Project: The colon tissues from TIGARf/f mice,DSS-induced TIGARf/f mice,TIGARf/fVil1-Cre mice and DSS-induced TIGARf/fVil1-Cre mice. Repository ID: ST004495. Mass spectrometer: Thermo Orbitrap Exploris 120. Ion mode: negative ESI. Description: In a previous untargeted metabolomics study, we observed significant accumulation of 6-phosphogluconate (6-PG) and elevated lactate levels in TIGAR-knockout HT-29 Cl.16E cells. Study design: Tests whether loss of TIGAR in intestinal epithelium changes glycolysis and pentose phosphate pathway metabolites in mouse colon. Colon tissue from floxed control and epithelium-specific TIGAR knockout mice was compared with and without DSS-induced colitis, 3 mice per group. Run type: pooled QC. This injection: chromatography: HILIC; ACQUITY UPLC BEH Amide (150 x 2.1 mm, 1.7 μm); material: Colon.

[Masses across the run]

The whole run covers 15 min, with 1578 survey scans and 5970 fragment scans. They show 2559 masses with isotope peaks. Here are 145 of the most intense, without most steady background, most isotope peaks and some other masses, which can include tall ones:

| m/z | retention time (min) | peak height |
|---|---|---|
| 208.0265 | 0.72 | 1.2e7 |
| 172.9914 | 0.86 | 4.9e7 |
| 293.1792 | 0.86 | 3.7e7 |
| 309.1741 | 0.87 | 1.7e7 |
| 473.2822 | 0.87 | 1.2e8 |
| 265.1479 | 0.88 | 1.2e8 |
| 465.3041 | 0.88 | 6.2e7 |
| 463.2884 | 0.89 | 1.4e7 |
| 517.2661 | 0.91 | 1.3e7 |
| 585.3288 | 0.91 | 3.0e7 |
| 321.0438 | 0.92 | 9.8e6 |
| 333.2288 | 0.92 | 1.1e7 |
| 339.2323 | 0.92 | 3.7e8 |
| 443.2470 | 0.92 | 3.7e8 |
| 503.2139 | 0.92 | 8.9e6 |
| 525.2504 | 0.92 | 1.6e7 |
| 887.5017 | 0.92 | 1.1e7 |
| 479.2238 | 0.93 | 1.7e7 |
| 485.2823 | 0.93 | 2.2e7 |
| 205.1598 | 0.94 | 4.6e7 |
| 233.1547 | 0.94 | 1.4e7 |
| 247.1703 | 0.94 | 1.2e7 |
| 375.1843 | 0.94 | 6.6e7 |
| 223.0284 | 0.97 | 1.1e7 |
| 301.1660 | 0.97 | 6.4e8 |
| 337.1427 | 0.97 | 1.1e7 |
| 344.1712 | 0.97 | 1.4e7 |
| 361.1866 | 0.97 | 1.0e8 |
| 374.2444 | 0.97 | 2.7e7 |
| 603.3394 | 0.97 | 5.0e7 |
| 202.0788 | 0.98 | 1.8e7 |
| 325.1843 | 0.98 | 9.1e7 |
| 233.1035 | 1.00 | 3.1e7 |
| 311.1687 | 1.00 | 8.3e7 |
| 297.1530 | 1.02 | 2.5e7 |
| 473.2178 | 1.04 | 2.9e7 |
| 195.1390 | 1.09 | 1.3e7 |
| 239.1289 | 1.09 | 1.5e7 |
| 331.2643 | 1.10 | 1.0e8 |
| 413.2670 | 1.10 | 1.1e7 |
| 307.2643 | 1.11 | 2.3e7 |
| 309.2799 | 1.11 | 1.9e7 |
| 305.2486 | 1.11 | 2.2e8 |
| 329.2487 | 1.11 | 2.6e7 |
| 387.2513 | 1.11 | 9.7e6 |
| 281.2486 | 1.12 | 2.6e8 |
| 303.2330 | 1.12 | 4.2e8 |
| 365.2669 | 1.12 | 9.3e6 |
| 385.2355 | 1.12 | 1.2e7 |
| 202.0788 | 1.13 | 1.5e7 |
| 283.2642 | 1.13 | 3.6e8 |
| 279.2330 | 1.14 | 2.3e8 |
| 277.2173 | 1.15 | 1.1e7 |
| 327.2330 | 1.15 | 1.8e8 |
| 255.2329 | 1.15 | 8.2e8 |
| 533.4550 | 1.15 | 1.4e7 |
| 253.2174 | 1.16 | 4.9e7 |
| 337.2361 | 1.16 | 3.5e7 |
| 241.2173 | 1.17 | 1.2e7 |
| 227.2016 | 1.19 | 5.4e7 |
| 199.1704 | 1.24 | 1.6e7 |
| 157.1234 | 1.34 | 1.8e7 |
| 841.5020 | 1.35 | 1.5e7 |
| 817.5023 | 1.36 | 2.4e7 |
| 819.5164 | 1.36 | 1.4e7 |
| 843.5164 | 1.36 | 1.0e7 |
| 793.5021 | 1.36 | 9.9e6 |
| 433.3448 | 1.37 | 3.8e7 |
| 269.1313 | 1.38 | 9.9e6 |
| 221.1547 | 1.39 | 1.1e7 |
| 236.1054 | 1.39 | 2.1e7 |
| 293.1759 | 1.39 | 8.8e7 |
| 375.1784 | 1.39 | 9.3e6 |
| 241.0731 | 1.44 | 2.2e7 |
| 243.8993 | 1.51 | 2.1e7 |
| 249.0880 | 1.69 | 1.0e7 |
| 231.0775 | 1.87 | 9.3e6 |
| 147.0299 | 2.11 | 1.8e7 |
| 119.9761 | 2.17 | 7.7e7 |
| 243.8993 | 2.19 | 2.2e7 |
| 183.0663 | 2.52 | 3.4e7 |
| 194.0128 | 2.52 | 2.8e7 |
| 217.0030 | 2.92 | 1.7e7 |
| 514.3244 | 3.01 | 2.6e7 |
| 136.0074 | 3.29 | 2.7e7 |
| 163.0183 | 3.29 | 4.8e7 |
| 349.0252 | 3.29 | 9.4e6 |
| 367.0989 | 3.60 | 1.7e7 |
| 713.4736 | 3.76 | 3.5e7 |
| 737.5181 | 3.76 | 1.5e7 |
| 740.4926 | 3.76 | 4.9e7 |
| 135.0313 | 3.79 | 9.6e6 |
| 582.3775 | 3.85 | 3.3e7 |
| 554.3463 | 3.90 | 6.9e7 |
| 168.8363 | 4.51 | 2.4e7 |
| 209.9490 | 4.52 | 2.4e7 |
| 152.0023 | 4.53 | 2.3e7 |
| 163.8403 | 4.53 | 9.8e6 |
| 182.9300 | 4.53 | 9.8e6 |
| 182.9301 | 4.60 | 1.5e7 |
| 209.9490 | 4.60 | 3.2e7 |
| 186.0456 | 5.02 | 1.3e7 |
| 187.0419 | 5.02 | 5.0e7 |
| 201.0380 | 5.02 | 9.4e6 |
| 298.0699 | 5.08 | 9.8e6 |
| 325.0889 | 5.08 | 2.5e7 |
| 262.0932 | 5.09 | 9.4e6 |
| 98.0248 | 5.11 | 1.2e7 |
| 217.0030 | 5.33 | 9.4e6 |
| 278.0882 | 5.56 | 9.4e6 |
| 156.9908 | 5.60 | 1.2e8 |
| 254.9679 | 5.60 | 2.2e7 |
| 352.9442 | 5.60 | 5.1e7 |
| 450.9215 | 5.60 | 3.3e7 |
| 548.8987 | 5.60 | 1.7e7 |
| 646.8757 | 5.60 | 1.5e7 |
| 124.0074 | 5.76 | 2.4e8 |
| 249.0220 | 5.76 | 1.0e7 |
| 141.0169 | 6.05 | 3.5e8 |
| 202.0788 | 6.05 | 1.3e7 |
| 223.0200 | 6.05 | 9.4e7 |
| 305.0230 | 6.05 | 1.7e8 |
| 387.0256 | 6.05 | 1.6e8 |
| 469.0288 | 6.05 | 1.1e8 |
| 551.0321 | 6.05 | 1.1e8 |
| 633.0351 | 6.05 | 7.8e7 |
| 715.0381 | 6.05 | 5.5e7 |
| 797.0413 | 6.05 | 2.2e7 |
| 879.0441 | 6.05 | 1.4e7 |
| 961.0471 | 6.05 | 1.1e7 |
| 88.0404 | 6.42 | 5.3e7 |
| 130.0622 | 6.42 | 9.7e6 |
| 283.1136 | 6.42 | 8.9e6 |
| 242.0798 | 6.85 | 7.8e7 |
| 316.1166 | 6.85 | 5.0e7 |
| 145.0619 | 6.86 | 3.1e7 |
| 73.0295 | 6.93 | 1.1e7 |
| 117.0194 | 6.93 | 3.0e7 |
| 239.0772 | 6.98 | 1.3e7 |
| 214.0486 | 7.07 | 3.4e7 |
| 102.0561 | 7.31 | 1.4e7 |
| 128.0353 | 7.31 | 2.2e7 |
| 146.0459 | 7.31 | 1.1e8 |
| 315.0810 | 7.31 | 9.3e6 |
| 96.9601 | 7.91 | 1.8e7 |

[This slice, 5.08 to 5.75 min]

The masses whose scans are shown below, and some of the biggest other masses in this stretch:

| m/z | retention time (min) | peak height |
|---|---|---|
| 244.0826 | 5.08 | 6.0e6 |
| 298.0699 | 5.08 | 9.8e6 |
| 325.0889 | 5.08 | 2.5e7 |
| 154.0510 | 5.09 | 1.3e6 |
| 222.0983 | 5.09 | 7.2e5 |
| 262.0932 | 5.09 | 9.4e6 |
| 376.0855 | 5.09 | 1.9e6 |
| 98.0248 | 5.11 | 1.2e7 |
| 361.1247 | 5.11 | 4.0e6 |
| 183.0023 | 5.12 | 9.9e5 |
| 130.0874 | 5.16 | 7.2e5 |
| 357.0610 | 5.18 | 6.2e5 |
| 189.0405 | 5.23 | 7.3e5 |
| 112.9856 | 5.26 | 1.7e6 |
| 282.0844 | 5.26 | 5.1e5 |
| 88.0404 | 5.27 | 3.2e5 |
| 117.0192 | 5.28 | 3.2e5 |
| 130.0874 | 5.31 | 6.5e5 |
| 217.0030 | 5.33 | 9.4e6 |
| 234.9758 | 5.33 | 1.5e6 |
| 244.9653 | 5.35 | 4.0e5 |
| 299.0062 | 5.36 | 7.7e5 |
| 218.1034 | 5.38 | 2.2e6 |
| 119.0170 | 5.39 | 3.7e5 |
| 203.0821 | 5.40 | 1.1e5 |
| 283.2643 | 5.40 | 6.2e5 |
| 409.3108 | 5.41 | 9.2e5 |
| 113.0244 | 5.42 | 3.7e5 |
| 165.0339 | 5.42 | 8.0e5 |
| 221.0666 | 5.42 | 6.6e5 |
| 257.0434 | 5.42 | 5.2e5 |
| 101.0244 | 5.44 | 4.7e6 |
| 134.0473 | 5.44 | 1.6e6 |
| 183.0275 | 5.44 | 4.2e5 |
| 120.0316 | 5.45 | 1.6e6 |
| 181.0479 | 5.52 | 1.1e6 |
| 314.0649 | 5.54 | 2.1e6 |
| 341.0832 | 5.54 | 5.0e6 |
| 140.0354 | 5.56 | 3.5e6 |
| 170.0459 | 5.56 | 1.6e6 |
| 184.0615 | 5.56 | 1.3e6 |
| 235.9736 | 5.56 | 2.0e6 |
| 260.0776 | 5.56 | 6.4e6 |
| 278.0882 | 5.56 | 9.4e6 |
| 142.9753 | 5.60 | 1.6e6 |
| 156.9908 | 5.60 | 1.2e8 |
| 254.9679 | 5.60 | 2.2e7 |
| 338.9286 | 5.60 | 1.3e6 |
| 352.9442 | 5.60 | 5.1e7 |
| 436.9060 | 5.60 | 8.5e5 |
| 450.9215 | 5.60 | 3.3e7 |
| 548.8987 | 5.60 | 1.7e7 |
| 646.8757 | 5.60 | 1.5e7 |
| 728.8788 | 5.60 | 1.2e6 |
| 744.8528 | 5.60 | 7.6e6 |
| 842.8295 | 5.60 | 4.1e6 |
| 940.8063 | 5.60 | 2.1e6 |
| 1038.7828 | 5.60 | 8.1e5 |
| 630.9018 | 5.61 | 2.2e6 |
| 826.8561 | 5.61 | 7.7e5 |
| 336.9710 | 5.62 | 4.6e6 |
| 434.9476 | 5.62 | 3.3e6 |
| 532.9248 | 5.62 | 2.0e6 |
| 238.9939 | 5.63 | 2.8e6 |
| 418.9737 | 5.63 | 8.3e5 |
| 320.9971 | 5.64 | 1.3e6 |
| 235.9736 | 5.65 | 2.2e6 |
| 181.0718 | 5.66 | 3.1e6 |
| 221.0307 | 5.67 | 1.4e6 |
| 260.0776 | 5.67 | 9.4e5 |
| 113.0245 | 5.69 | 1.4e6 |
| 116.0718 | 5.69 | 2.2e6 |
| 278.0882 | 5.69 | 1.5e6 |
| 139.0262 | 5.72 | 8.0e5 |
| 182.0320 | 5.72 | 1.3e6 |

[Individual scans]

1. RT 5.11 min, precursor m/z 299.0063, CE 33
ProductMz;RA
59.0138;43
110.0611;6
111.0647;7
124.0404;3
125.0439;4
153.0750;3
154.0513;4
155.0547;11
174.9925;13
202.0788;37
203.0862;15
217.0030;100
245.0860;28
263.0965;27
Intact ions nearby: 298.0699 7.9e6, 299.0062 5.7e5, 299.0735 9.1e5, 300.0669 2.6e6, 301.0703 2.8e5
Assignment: Low-mass fragments fit 59.0138 C2H3O2-. The spectrum may be mixed.

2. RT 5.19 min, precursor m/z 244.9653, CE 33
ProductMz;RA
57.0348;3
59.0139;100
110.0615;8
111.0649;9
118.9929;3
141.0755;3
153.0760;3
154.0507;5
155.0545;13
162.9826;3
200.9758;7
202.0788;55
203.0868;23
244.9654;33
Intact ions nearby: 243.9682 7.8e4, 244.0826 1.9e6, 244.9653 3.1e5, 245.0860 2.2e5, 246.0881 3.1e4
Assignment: Unassigned.

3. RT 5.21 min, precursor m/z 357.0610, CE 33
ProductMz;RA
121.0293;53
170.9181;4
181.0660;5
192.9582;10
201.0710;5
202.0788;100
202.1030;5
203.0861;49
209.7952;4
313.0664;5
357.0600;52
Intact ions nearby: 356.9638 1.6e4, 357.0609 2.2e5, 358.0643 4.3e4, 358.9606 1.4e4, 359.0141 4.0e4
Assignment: Tentative composition C18H13O8-. (p = 0.58).
Peak assignments:
357.0600 precursor
201.0710 C16H9- (loss of C2H4O8)
181.0660 C13H9O- (loss of C5H4O7)
121.0293 C7H5O2-
Possible structures for C18H14O8 [M-H]- (probability):
Dibenzoyl-tartaric acid, O=C(OC(C(=O)O)C(OC(=O)c1ccccc1)C(=O)O)c1ccccc1, p=0.18
4-[2-(4-carboxybenzoyl)oxyethoxycarbonyl]benzoic acid, O=C(O)c1ccc(C(=O)OCCOC(=O)c2ccc(C(=O)O)cc2)cc1, p=0.18
3-[2-(3-carboxybenzoyl)oxyethoxycarbonyl]benzoic acid, O=C(O)c1cccc(C(=O)OCCOC(=O)c2cccc(C(=O)O)c2)c1, p=0.03
something else, p=0.61

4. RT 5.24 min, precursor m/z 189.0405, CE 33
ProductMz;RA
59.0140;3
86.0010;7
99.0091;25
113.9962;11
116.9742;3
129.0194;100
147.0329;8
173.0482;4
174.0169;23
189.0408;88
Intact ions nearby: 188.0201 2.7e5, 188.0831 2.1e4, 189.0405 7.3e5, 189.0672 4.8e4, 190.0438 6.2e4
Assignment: Ion formula C7H9O6-; adduct and structure open. (p = 1.00).
Peak assignments:
189.0408 precursor
174.0169 C6H6O6-•
129.0194 C5H5O4- (loss of C2H4O2)
113.9962 C4H2O4-•
99.0091 C4H3O3- (loss of C3H6O3)

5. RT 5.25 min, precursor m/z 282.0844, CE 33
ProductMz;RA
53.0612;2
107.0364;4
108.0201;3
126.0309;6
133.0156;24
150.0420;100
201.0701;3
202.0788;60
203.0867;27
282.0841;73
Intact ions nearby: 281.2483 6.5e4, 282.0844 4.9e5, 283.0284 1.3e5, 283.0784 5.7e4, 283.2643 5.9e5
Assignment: Tentatively Guanosine, Nc1nc2c(ncn2C2OC(CO)C(O)C2O)c(=O)[nH]1 or a related isomer (C10H13N5O5, [M-H]-). (p = 0.65). Class: Purine nucleosides.
Peak assignments:
282.0841 precursor
150.0420 C5H4N5O- (loss of C5H8O4)
126.0309 C4H4N3O2- (loss of C6H8N2O3)
107.0364 C4H3N4- (loss of C6H9NO5)
Possible structures for C10H13N5O5 [M-H]- (probability):
Guanosine, Nc1nc2c(ncn2C2OC(CO)C(O)C2O)c(=O)[nH]1, p=0.22
something else, p=0.78

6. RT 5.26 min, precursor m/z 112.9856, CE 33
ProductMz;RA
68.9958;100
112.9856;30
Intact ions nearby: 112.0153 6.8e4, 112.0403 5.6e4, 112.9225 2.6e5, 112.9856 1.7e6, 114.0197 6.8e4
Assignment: [M-H]- of C2HF3O2, probably Trifluoroacetic acid, O=C(O)C(F)(F)F. (p = 0.77). Class: Carboxylic acids and derivatives. A better scan would help confirm this.
Peak assignments:
112.9856 precursor
68.9958 CF3- (loss of CO2)
Possible structures for C2HF3O2 [M-H]- (probability):
Trifluoroacetic acid, O=C(O)C(F)(F)F, p=0.77
something else, p=0.23

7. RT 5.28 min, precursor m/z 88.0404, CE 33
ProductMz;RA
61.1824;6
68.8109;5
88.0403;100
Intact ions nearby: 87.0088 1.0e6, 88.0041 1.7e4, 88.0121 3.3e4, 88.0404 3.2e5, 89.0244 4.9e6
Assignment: Tentative composition C3H6NO2-. May be an in-source fragment.

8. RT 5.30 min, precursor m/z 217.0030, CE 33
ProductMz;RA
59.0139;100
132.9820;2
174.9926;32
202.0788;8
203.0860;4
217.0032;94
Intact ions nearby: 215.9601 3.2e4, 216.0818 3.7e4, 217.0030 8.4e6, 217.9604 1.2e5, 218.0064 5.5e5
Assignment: Formula candidates: C4H11O6P2- 0.18. Neutral losses: C2H2O to 174.9926. Low-mass fragments fit 59.0139 C2H3O2-.

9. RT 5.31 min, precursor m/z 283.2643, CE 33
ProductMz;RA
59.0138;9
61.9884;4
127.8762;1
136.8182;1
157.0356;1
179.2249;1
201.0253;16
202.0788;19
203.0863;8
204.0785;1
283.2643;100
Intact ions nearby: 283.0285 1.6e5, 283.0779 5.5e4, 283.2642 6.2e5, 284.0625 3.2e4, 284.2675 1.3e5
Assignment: Ion formula C18H35O2-; adduct and structure open.

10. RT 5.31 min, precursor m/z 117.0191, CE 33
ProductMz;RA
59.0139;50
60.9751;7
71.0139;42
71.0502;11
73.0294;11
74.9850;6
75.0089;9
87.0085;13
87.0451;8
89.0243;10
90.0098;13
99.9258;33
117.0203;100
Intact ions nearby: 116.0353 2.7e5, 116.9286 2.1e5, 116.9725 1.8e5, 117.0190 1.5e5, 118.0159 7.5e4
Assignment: Ion formula C4H5O4-; adduct and structure open. A better scan would help confirm this. (p = 0.98) The spectrum may be mixed.
Peak assignments:
117.0203 precursor
89.0243 C3H5O3- (loss of CO)
87.0085 C3H3O3- (loss of CH2O)
75.0089 C2H3O3- (loss of C2H2O)
73.0294 C3H5O2- (loss of CO2)
71.0139 C3H3O2- (loss of CH2O2)
59.0139 C2H3O2- (loss of C2H2O2)

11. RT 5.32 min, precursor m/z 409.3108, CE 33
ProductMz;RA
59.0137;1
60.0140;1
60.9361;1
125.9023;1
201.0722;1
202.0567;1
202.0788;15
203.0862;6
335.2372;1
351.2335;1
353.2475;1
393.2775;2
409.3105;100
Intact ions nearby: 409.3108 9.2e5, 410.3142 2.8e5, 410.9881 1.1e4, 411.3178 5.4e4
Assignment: Ion C28H41O2-, likely [M-H]- of C28H42O2; structure open.

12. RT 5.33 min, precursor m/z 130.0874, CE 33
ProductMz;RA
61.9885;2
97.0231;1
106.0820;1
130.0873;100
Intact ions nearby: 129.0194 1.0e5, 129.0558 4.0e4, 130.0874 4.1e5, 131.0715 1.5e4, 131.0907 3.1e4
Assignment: Tentative composition C6H12NO2-.

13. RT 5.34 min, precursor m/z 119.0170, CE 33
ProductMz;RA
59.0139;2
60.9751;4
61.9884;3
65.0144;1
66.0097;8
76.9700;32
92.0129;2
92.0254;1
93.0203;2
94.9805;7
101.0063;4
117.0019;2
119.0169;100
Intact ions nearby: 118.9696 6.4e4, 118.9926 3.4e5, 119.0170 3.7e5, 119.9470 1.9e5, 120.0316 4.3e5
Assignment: Likely inorganic or metal-containing ion. A better scan would help confirm this. (p = 0.78) The spectrum may be mixed.

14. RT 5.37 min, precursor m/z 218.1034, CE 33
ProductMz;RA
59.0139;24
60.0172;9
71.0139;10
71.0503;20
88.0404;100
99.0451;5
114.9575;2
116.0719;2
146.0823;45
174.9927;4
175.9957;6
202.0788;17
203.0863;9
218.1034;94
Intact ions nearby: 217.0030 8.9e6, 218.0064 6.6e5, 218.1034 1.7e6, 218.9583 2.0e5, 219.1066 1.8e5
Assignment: Putatively pantothenic acid (C9H17NO5, [M-H]-): CC(C)(CO)C(O)C(=O)NCCC(=O)O. Class: Organic oxygen compounds / Organooxygen compounds.
Peak assignments:
218.1034 precursor
146.0823 C6H12NO3- (*NC(=O)C(O)C(C)(C)CO)
116.0719 C5H10NO2- (loss of C4H6O3)
99.0451 C5H7O2- (loss of C4H9NO3)
88.0404 C3H6NO2- (loss of C6H10O3)
71.0503 C4H7O- (*C(C)(C)CO)
71.0139 C3H3O2- (loss of C6H13NO3)
59.0139 C2H3O2- acetate or sugar cross-ring ion

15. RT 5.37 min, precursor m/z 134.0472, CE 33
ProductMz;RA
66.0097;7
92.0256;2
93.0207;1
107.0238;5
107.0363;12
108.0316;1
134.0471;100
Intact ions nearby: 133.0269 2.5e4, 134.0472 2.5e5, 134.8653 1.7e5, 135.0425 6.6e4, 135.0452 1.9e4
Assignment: Ion formula C5H4N5-; adduct and structure open. (p = 1.00).
Peak assignments:
134.0471 precursor
107.0363 C4H3N4- (loss of HCN)
92.0256 C4H2N3- (loss of CH2N2)

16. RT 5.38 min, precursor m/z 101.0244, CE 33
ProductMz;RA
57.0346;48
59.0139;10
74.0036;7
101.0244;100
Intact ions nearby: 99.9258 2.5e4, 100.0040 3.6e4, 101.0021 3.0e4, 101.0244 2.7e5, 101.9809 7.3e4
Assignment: Ion formula C4H5O3-; adduct and structure open. (p = 0.99).
Peak assignments:
101.0244 precursor
59.0139 C2H3O2- (loss of C2H2O)
57.0346 C3H5O- (loss of CO2)

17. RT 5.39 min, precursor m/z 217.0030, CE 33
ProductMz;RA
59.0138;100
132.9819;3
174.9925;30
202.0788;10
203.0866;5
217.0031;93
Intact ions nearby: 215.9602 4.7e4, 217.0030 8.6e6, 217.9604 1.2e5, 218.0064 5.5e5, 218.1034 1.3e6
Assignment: Formula candidates: C4H11O6P2- 0.13. Neutral losses: C2H2O to 174.9925. Low-mass fragments fit 59.0138 C2H3O2-.

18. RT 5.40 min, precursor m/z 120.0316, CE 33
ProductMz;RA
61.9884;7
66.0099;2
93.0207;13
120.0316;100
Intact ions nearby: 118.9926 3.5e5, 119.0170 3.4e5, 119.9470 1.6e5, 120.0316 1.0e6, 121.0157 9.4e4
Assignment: Ion formula C4H2N5-; adduct and structure open. (p = 1.00)

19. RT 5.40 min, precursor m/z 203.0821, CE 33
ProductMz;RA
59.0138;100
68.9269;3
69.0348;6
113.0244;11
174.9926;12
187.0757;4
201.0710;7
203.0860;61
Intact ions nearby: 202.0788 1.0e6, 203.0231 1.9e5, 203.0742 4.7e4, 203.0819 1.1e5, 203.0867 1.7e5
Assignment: Formula candidates: C11H11N2O2- 0.29. Low-mass fragments fit 69.0348 C4H5O-, 59.0138 C2H3O2-. The spectrum may be mixed.

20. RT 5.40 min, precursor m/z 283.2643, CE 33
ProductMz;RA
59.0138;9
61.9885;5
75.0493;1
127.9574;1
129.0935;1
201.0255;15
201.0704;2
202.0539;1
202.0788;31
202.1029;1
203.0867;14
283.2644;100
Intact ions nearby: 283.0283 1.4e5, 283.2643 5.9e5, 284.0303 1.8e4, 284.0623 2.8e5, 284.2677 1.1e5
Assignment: Ion formula C18H35O2-; adduct and structure open.

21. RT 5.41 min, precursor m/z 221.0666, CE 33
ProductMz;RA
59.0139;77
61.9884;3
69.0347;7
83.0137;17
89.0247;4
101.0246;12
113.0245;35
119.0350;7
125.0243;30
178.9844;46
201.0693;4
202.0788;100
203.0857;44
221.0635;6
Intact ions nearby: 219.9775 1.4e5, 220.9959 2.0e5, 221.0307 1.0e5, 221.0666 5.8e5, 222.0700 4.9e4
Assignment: Tentative composition C8H13O7-.

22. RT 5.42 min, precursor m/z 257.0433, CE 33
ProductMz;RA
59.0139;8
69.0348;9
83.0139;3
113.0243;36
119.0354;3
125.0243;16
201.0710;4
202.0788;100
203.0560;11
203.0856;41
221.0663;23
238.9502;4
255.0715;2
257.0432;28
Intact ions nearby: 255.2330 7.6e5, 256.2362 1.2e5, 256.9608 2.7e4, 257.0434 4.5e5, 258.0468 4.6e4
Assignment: Neutral losses: HCl to 221.0663. Low-mass fragments fit 125.0243 C6H5O3-, 113.0243 C5H5O3-, 69.0348 C4H5O-, 59.0139 C2H3O2-. Possible markers: 113.0243 (hexuronic acid or hexose fragment).

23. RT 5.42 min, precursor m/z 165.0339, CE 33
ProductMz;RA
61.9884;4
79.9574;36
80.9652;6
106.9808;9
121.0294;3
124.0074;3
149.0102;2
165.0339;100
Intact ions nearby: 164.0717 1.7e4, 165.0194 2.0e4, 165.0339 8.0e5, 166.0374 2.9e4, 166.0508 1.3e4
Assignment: Ion formula C4H9N2O3S-; adduct and structure open. (p = 1.00). Class: Organic sulfonic acids and derivatives.
Peak assignments:
165.0339 precursor
124.0074 C2H6NO3S- (loss of C2H3N)
106.9808 C2H3O3S- (loss of C2H6N2)
80.9652 HO3S- (loss of C4H8N2)

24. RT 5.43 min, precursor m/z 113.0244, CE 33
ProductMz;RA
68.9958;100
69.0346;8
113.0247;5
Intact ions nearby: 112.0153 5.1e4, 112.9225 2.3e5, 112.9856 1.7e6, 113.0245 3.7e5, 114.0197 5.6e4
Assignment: Ion C5H5O3-, likely [M-H]- of C5H6O3; structure open. Some main peaks are unassigned, so the spectrum may be mixed. The spectrum may be mixed.

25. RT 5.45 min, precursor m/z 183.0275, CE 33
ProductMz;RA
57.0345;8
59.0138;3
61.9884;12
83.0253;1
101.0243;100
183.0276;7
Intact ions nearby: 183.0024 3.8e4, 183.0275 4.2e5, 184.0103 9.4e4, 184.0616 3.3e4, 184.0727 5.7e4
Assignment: Low-mass fragments fit 101.0243 C4H5O3-, 57.0345 C3H5O-.

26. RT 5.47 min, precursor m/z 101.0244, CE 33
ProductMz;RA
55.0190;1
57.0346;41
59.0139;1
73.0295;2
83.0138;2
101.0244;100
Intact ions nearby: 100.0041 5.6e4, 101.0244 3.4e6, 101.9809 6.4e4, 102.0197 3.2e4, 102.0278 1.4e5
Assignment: Ion formula C4H5O3-; adduct and structure open. (p = 1.00).
Peak assignments:
101.0244 precursor
83.0138 C4H3O2- (loss of H2O)
73.0295 C3H5O2- (loss of CO)
57.0346 C3H5O- (loss of CO2)

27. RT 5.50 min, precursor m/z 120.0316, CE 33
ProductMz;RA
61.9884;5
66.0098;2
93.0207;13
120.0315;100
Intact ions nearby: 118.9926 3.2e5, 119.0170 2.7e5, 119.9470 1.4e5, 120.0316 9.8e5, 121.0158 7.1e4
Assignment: Ion formula C4H2N5-; adduct and structure open. (p = 1.00)

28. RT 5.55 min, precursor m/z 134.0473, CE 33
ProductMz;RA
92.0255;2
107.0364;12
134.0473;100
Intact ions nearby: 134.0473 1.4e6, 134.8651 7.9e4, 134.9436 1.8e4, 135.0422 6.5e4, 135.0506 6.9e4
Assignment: Tentatively Adenine, Nc1nc[nH]c2ncnc1-2 (C5H5N5, [M-H]-). (p = 0.59).
Peak assignments:
134.0473 precursor
107.0364 C4H3N4- (loss of HCN)
92.0255 C4H2N3- (loss of CH2N2)
Possible structures for C5H5N5 [M-H]- (probability):
Adenine, Nc1nc[nH]c2ncnc1-2, p=0.59
1,6-dihydroimidazo[4,5-e][1,2,4]triazepine, C1=NNC=Nc2nc[nH]c21, p=0.07
2-Aminopurine, Nc1ncc2[nH]cnc2n1, p=0.04
3H-imidazo[4,5-b]pyrazin-5-amine, Nc1cnc2nc[nH]c2n1, p=0.03
something else, p=0.27

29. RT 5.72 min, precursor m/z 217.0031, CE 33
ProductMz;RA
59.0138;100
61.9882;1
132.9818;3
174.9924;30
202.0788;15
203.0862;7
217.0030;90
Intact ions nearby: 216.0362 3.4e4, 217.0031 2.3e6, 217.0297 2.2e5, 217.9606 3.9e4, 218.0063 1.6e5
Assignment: Neutral losses: C2H2O to 174.9924. Low-mass fragments fit 59.0138 C2H3O2-.

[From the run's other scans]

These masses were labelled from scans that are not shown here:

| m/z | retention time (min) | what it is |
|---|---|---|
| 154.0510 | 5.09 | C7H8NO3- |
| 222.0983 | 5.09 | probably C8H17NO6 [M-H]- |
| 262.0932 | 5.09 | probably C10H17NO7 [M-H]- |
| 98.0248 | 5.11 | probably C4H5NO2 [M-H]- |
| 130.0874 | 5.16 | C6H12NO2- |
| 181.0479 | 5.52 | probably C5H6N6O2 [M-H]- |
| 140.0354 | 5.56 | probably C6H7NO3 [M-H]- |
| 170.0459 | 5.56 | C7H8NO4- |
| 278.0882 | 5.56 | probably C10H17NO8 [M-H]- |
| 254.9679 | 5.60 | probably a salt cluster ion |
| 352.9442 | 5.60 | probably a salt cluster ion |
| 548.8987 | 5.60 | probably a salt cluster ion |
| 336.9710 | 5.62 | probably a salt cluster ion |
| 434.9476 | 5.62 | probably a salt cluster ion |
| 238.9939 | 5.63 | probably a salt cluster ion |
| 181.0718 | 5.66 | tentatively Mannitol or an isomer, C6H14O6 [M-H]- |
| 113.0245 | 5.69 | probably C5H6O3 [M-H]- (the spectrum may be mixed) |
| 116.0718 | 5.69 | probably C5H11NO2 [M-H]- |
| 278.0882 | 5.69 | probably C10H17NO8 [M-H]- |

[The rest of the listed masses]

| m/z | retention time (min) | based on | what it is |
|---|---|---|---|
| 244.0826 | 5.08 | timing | probably [M-H-H2O]- of the molecule that gives 262.0932 (C10H17NO7) |
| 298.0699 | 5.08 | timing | probably [M+Cl]- of the molecule that gives 262.0932 (C10H17NO7) |
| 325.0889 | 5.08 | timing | probably [M+NO3]- of the molecule that gives 262.0932 (C10H17NO7) |
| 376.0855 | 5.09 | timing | probably [M+CF3COO]- of the molecule that gives 262.0932 (C10H17NO7) |
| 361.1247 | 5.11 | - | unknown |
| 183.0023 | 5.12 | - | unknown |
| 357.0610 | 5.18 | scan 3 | tentatively C18H13O8- |
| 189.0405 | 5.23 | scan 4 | C7H9O6- |
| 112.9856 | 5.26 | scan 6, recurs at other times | likely Trifluoroacetic acid, C2HF3O2 [M-H]-, usually a lab contaminant (perhaps background, or a peak's tail) |
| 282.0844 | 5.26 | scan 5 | tentatively Guanosine or an isomer, C10H13N5O5 [M-H]- |
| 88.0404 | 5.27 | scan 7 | tentatively C3H6NO2- |
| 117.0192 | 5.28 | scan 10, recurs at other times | probably C4H5O4- (the spectrum may be mixed) (perhaps background, or a peak's tail) |
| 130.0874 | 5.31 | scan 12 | tentatively C6H12NO2- |
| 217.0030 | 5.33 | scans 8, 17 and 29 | unknown |
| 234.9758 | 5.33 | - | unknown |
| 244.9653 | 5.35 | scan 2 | unknown |
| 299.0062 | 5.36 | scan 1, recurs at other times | unknown (perhaps background, or a peak's tail) |
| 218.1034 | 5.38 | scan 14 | putatively pantothenic acid, C9H17NO5 [M-H]- |
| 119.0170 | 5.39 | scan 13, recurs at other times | probably an inorganic or metal-containing ion (perhaps background, or a peak's tail) |
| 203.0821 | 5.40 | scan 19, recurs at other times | unknown (perhaps background, or a peak's tail) |
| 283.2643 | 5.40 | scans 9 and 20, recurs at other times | probably C18H35O2- (perhaps background, or a peak's tail) |
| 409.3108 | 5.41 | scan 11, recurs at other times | probably C28H42O2 [M-H]- (perhaps background, or a peak's tail) |
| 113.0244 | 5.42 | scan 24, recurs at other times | probably C5H6O3 [M-H]- (the spectrum may be mixed) (perhaps background, or a peak's tail) |
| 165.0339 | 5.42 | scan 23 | C4H9N2O3S- |
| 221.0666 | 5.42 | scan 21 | tentatively C8H13O7- |
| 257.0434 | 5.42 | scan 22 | unknown |
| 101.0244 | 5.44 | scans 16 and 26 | C4H5O3- |
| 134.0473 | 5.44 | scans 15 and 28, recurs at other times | tentatively Adenine, C5H5N5 [M-H]- (perhaps background, or a peak's tail) |
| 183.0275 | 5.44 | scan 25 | unknown |
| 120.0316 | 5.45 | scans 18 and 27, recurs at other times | C4H2N5- (perhaps background, or a peak's tail) |
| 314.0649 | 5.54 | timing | probably [M+Cl]- of the molecule that gives 278.0882 (C10H17NO8) |
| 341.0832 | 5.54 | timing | probably [M+NO3]- of the molecule that gives 278.0882 (C10H17NO8) |
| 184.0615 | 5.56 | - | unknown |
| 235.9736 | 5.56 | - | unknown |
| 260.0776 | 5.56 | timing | probably [M-H-H2O]- of the molecule that gives 278.0882 (C10H17NO8) |
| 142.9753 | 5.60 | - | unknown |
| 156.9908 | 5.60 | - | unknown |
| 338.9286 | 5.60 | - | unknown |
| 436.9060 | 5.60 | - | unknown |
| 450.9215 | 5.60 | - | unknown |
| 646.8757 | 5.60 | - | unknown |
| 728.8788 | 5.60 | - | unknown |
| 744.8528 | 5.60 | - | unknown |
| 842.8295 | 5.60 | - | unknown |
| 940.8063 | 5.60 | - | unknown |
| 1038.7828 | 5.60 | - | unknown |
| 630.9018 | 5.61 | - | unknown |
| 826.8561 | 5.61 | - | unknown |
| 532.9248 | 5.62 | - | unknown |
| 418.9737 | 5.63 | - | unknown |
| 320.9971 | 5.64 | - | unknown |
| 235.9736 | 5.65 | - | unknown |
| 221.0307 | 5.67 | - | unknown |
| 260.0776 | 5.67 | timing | probably [M-H-H2O]- of the molecule that gives 278.0882 (C10H17NO8) |
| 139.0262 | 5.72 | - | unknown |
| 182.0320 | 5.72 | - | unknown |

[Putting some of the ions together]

- At 5.09 min, 5 masses probably come from one molecule, C10H17NO7: 262.0932 [M-H]-, 298.0699 [M+Cl]-, 325.0889 [M+NO3]-, 376.0855 [M+CF3COO]- and 244.0826 [M-H-H2O]-.
- At 5.56 min, 4 masses probably come from one molecule, C10H17NO8: 278.0882 [M-H]-, 314.0649 [M+Cl]-, 341.0832 [M+NO3]- and 260.0776 [M-H-H2O]-.
- At 5.69 min, 2 masses probably come from one molecule, C10H17NO8: 278.0882 [M-H]- and 260.0776 [M-H-H2O]-.